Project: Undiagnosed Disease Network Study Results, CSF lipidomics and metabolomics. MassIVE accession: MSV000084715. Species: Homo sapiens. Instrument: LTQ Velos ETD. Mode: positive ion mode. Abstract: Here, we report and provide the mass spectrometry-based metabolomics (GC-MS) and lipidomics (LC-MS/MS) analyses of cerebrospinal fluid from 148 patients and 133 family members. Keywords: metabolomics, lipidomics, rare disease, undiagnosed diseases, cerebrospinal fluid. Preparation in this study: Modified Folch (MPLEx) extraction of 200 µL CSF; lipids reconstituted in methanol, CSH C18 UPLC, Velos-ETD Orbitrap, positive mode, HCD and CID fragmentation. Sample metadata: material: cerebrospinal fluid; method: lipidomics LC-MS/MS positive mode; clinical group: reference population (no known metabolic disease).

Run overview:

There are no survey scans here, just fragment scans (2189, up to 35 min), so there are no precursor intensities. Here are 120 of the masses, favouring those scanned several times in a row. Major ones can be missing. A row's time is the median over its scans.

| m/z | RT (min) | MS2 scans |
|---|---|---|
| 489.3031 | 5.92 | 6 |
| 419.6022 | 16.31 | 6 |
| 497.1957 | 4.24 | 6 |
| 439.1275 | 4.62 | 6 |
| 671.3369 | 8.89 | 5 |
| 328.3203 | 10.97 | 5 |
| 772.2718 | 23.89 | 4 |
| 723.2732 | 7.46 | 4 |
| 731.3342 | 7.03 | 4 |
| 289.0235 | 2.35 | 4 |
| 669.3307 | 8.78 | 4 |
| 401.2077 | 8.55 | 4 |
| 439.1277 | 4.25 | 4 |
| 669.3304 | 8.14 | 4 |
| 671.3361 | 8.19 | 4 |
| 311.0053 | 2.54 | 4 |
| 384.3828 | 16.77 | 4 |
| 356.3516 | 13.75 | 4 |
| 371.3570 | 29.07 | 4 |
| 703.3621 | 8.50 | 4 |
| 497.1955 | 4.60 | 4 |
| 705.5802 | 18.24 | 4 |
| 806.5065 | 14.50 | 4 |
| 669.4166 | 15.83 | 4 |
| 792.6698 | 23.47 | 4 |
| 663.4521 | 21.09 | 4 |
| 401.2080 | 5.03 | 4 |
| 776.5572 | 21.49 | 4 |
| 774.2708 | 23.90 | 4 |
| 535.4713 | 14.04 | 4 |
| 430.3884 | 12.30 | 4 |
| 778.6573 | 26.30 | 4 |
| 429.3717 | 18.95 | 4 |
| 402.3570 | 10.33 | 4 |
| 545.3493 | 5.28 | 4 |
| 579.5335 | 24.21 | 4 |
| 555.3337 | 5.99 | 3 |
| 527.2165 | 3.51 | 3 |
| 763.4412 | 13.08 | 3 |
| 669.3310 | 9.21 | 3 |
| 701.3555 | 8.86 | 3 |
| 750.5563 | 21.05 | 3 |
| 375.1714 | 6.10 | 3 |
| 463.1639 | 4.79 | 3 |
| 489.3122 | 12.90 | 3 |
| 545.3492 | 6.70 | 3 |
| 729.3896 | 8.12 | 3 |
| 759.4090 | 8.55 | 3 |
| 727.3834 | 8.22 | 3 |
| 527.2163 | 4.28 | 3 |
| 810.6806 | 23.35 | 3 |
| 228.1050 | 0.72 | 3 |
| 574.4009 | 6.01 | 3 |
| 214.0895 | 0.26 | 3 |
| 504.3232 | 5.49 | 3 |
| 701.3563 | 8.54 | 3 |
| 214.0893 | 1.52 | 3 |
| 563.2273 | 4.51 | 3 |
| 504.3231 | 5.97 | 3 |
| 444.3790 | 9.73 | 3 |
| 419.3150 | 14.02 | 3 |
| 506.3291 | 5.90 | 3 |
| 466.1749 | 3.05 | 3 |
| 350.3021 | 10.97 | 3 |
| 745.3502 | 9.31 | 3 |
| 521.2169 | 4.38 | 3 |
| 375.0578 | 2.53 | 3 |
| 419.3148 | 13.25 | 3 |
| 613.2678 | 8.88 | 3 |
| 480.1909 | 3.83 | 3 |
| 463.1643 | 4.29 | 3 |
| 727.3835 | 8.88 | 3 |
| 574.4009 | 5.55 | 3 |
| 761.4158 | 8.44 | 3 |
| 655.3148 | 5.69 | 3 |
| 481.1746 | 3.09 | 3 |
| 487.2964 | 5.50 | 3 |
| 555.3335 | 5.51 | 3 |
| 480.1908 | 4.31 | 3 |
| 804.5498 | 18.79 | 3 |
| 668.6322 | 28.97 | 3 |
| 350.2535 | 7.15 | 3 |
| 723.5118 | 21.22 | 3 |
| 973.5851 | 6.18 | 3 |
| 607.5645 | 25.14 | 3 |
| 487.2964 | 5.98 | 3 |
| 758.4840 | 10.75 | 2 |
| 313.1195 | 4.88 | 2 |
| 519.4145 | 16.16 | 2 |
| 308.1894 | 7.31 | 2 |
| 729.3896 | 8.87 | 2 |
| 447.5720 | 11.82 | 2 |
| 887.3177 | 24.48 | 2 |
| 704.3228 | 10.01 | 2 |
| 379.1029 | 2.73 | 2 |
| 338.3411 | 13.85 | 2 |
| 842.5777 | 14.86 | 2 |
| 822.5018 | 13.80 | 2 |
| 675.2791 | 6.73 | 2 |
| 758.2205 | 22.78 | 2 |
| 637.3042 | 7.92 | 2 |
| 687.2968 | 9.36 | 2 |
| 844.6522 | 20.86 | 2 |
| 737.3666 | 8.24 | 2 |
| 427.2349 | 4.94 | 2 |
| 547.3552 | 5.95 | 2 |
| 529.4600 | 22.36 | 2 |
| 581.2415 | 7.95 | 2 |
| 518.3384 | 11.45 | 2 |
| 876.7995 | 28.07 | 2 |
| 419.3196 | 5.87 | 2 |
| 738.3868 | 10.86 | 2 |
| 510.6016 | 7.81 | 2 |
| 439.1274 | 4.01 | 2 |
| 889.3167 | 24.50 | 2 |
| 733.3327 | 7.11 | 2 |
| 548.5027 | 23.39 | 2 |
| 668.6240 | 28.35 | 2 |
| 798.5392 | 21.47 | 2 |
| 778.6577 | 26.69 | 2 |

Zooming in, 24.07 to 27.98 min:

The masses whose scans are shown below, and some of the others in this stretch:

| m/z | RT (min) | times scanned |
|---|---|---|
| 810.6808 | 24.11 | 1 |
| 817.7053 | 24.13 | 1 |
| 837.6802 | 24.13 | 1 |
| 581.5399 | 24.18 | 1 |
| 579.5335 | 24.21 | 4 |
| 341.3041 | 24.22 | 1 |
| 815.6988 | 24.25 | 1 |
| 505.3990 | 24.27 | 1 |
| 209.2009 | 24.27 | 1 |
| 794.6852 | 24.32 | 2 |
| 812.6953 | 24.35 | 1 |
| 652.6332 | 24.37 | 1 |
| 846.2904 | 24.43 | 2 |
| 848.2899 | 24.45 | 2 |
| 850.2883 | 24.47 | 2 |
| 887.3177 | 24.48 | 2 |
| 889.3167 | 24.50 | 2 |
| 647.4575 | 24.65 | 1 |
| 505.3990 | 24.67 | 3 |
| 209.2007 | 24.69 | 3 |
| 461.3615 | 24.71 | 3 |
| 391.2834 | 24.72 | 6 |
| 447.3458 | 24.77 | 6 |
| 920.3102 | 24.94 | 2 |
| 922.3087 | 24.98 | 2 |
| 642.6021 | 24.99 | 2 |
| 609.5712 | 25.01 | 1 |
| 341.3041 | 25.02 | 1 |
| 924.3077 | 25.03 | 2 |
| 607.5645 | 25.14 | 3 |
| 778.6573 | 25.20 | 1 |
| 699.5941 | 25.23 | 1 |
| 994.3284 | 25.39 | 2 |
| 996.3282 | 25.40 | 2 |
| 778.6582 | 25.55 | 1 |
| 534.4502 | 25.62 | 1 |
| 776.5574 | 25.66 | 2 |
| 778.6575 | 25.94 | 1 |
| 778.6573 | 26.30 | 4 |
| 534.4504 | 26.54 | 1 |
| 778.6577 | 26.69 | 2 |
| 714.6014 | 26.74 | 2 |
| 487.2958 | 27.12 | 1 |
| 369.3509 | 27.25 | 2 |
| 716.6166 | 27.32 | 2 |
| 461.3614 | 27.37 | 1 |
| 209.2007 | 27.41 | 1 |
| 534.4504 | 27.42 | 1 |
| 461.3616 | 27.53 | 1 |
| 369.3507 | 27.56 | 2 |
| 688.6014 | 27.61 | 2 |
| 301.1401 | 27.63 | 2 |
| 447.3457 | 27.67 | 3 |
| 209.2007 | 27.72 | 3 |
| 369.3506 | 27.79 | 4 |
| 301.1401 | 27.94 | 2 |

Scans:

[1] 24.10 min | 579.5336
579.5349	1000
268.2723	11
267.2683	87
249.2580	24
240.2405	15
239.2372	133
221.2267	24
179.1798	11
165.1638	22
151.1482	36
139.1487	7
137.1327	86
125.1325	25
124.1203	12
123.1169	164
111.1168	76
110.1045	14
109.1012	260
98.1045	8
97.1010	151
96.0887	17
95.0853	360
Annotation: Tentative composition C37H71O4+.
Fragment ions:
m/z 579.5349 precursor
m/z 267.2683 C18H35O+
m/z 249.2580 C18H33+
m/z 239.2372 C16H31O+
m/z 221.2267 C16H29+
m/z 165.1638 C12H21+
m/z 151.1482 C11H19+
m/z 137.1327 C10H17+
m/z 125.1325 C9H17+
m/z 123.1169 C9H15+
m/z 111.1168 C8H15+
m/z 109.1012 C8H13+
m/z 97.1010 C7H13+
m/z 95.0853 C7H11+

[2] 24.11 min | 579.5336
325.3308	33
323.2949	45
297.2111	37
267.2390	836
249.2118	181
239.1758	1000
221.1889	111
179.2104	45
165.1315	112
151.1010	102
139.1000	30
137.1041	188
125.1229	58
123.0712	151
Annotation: Ion formula C37H71O4+; adduct and structure open. This scan alone may not settle the call.

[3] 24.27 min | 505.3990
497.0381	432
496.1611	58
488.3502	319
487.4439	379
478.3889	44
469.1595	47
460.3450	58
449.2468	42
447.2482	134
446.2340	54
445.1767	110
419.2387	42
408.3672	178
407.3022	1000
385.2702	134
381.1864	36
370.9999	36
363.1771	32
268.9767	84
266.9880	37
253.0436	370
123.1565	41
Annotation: Tentative composition C30H53N2O4+. This scan alone may not settle the call.

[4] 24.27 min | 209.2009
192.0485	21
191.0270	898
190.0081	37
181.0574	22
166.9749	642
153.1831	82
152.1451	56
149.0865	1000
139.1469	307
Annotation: Ion formula C13H25N2+; adduct and structure open. This scan alone may not settle the call. Some main peaks are unassigned, so the spectrum may be mixed.

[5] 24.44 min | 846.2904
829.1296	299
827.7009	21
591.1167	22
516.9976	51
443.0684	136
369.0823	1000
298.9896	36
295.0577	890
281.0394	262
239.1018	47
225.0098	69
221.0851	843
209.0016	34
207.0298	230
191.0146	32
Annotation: Reads as siloxane background ion. This scan alone may not settle the call.

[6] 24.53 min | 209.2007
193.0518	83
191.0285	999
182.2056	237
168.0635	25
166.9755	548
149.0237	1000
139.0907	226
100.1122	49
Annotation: Ion formula C13H25N2+; adduct and structure open. This scan alone may not settle the call. Some main peaks are unassigned, so the spectrum may be mixed.

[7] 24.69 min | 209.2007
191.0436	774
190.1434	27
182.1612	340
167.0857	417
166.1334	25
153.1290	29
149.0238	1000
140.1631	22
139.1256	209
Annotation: Ion formula C13H25N2+; adduct and structure open. This scan alone may not settle the call. Some main peaks are unassigned, so the spectrum may be mixed.

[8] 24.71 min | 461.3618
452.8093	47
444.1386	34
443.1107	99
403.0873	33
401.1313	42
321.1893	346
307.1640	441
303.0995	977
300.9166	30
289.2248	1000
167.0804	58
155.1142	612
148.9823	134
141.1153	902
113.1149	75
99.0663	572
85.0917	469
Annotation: Ion formula C29H49O4+; adduct and structure open. This scan alone may not settle the call. Some main peaks are unassigned, so the spectrum may be mixed.

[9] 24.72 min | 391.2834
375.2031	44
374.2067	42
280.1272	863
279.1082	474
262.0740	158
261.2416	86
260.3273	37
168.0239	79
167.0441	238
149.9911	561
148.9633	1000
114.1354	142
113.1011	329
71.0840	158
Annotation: Tentative composition C24H39O4+. Some main peaks are unassigned, so the spectrum may be mixed.

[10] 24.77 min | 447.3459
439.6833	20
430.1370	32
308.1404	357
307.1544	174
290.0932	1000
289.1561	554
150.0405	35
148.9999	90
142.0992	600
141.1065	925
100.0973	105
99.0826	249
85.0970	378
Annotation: Tentative composition C28H47O4+. Some main peaks are unassigned, so the spectrum may be mixed.

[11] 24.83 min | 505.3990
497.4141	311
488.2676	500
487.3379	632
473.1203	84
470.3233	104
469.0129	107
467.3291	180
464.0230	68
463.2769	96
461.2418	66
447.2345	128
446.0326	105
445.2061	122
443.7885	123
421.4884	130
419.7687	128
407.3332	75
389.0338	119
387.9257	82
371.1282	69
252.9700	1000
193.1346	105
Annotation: Tentative composition C30H53N2O4+. This scan alone may not settle the call. Some main peaks are unassigned, so the spectrum may be mixed.

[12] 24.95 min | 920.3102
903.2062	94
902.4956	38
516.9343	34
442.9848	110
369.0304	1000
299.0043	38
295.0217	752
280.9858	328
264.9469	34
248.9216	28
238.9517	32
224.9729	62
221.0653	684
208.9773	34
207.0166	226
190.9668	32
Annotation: Reads as siloxane background ion. This scan alone may not settle the call.

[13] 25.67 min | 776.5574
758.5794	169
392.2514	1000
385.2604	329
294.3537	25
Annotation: Tentative composition C45H79NO7P+.
Fragment ions:
m/z 385.2604 C24H35NO3+•

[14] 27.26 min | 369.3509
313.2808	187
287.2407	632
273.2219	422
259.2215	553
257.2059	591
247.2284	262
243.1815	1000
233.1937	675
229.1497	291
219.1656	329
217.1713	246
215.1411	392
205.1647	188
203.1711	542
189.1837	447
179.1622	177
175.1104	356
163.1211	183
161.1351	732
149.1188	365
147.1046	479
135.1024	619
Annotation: Ion formula C27H45+; adduct and structure open. This scan alone may not settle the call. Some main peaks are unassigned, so the spectrum may be mixed.

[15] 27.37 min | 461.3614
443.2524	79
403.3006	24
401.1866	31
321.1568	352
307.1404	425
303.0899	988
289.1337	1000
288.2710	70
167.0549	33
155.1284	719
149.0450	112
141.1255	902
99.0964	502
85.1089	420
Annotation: Ion formula C29H49O4+; adduct and structure open. This scan alone may not settle the call. Some main peaks are unassigned, so the spectrum may be mixed.

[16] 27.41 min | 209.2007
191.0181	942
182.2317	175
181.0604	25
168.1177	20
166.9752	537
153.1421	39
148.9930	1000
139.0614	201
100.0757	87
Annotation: Ion formula C13H25N2+; adduct and structure open. This scan alone may not settle the call. Some main peaks are unassigned, so the spectrum may be mixed.

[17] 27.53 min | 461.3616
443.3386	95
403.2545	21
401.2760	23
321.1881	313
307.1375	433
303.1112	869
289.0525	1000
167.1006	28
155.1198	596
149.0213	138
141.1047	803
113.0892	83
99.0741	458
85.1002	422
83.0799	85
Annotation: Tentative composition C29H49O4+. This scan alone may not settle the call. Some main peaks are unassigned, so the spectrum may be mixed.

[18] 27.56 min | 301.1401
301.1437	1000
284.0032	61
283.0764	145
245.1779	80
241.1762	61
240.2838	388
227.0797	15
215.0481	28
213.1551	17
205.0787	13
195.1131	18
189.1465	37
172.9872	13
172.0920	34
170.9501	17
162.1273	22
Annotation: Tentative composition C16H22NaO4+. This scan alone may not settle the call.

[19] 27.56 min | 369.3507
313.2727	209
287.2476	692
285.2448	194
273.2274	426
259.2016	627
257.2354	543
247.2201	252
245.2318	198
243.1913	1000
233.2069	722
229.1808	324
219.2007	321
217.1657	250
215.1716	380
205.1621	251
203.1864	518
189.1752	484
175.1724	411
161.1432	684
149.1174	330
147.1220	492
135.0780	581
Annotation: Tentative composition C27H45+. This scan alone may not settle the call. Some main peaks are unassigned, so the spectrum may be mixed.

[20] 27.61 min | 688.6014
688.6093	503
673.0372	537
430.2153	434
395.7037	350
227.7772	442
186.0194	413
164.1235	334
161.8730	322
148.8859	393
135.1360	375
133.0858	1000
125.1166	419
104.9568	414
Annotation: Tentative composition C47H78NO2+. This scan alone may not settle the call.

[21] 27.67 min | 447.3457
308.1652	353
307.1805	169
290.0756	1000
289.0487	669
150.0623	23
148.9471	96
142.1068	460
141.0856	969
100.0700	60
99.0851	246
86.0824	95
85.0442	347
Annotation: Tentative composition C28H47O4+. This scan alone may not settle the call. Some main peaks are unassigned, so the spectrum may be mixed.

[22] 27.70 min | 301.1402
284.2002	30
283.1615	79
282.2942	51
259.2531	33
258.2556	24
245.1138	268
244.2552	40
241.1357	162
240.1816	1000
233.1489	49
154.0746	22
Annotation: Tentative composition C16H22NaO4+.

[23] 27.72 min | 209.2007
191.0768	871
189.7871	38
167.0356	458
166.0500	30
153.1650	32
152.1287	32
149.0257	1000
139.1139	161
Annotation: Ion formula C13H25N2+; adduct and structure open. This scan alone may not settle the call. Some main peaks are unassigned, so the spectrum may be mixed.

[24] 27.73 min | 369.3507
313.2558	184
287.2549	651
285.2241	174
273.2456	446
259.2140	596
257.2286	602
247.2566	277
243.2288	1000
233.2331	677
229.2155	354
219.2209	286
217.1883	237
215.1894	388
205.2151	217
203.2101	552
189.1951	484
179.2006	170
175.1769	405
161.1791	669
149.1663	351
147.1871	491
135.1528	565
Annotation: Tentative composition C27H45+. This scan alone may not settle the call. Some main peaks are unassigned, so the spectrum may be mixed.

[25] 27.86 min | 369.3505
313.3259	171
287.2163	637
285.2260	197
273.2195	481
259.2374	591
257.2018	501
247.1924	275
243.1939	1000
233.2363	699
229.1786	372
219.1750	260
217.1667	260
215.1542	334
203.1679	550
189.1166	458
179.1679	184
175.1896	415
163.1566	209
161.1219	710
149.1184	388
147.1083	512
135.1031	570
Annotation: Ion formula C27H45+; adduct and structure open. This scan alone may not settle the call. Some main peaks are unassigned, so the spectrum may be mixed.

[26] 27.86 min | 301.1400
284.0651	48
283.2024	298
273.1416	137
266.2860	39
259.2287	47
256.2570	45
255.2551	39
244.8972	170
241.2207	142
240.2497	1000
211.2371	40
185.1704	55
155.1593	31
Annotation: Tentative composition C16H22NaO4+. This scan alone may not settle the call.

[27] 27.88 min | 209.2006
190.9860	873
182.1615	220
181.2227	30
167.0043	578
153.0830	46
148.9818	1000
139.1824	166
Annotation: Ion formula C13H25N2+; adduct and structure open. This scan alone may not settle the call. Some main peaks are unassigned, so the spectrum may be mixed.

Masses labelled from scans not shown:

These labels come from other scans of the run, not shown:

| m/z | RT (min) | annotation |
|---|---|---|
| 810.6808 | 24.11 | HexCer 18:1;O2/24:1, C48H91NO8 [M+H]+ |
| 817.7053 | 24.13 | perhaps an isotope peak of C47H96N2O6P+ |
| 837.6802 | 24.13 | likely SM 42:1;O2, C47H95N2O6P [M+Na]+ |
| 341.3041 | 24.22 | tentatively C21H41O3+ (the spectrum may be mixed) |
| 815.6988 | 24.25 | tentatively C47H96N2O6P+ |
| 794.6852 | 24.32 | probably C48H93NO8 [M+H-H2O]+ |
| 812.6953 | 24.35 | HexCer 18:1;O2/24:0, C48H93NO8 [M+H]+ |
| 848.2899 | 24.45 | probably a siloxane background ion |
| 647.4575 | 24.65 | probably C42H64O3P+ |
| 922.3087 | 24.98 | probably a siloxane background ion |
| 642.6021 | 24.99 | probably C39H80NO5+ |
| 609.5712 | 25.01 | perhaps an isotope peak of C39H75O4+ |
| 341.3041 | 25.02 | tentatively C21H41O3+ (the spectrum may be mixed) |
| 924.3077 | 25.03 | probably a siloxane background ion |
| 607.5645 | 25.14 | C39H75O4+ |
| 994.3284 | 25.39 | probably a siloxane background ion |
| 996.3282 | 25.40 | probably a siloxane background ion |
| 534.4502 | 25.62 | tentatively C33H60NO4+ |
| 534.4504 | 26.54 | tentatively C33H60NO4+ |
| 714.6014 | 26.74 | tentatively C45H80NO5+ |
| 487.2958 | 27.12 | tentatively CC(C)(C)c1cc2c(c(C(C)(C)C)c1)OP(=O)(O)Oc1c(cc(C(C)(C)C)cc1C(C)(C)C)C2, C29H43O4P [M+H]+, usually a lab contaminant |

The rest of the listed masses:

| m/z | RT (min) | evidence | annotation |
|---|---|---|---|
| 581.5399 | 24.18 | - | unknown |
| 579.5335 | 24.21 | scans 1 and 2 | tentatively C37H71O4+ |
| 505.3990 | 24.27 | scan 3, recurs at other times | tentatively C30H53N2O4+ (perhaps background, or a peak's tail) |
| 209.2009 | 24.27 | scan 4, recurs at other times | probably C13H25N2+ (the spectrum may be mixed) (perhaps background, or a peak's tail) |
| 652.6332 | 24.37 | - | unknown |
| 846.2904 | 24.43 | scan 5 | probably a siloxane background ion |
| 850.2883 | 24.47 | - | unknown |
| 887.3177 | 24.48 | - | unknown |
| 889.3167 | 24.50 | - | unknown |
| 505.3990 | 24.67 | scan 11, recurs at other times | tentatively C30H53N2O4+ (the spectrum may be mixed) (perhaps background, or a peak's tail) |
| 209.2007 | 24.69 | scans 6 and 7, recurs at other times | probably C13H25N2+ (the spectrum may be mixed) (perhaps background, or a peak's tail) |
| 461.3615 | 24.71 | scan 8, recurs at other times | probably C29H49O4+ (the spectrum may be mixed) (perhaps background, or a peak's tail) |
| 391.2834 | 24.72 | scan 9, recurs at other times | tentatively C24H39O4+ (the spectrum may be mixed) (perhaps background, or a peak's tail) |
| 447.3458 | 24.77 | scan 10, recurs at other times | tentatively C28H47O4+ (the spectrum may be mixed) (perhaps background, or a peak's tail) |
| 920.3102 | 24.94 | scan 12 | probably a siloxane background ion |
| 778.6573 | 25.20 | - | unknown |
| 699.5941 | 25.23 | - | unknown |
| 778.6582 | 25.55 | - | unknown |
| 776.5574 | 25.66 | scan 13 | tentatively C45H79NO7P+ |
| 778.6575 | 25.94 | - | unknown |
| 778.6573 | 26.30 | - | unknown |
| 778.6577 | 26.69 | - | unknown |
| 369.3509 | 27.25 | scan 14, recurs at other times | probably C27H45+ (the spectrum may be mixed) (perhaps background, or a peak's tail) |
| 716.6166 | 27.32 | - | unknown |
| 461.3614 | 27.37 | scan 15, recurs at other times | probably C29H49O4+ (the spectrum may be mixed) (perhaps background, or a peak's tail) |
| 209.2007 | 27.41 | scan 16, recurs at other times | probably C13H25N2+ (the spectrum may be mixed) (perhaps background, or a peak's tail) |
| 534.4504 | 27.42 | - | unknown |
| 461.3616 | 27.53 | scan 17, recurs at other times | tentatively C29H49O4+ (the spectrum may be mixed) (perhaps background, or a peak's tail) |
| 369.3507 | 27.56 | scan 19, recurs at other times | tentatively C27H45+ (the spectrum may be mixed) (perhaps background, or a peak's tail) |
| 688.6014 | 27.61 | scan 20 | tentatively C47H78NO2+ |
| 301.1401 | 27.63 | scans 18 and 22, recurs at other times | tentatively C16H22NaO4+ (perhaps background, or a peak's tail) |
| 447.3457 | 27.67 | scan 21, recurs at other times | tentatively C28H47O4+ (the spectrum may be mixed) (perhaps background, or a peak's tail) |
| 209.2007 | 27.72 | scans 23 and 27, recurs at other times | probably C13H25N2+ (the spectrum may be mixed) (perhaps background, or a peak's tail) |
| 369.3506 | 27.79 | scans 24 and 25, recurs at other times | tentatively C27H45+ (the spectrum may be mixed) (perhaps background, or a peak's tail) |
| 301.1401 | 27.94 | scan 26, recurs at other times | tentatively C16H22NaO4+ (perhaps background, or a peak's tail) |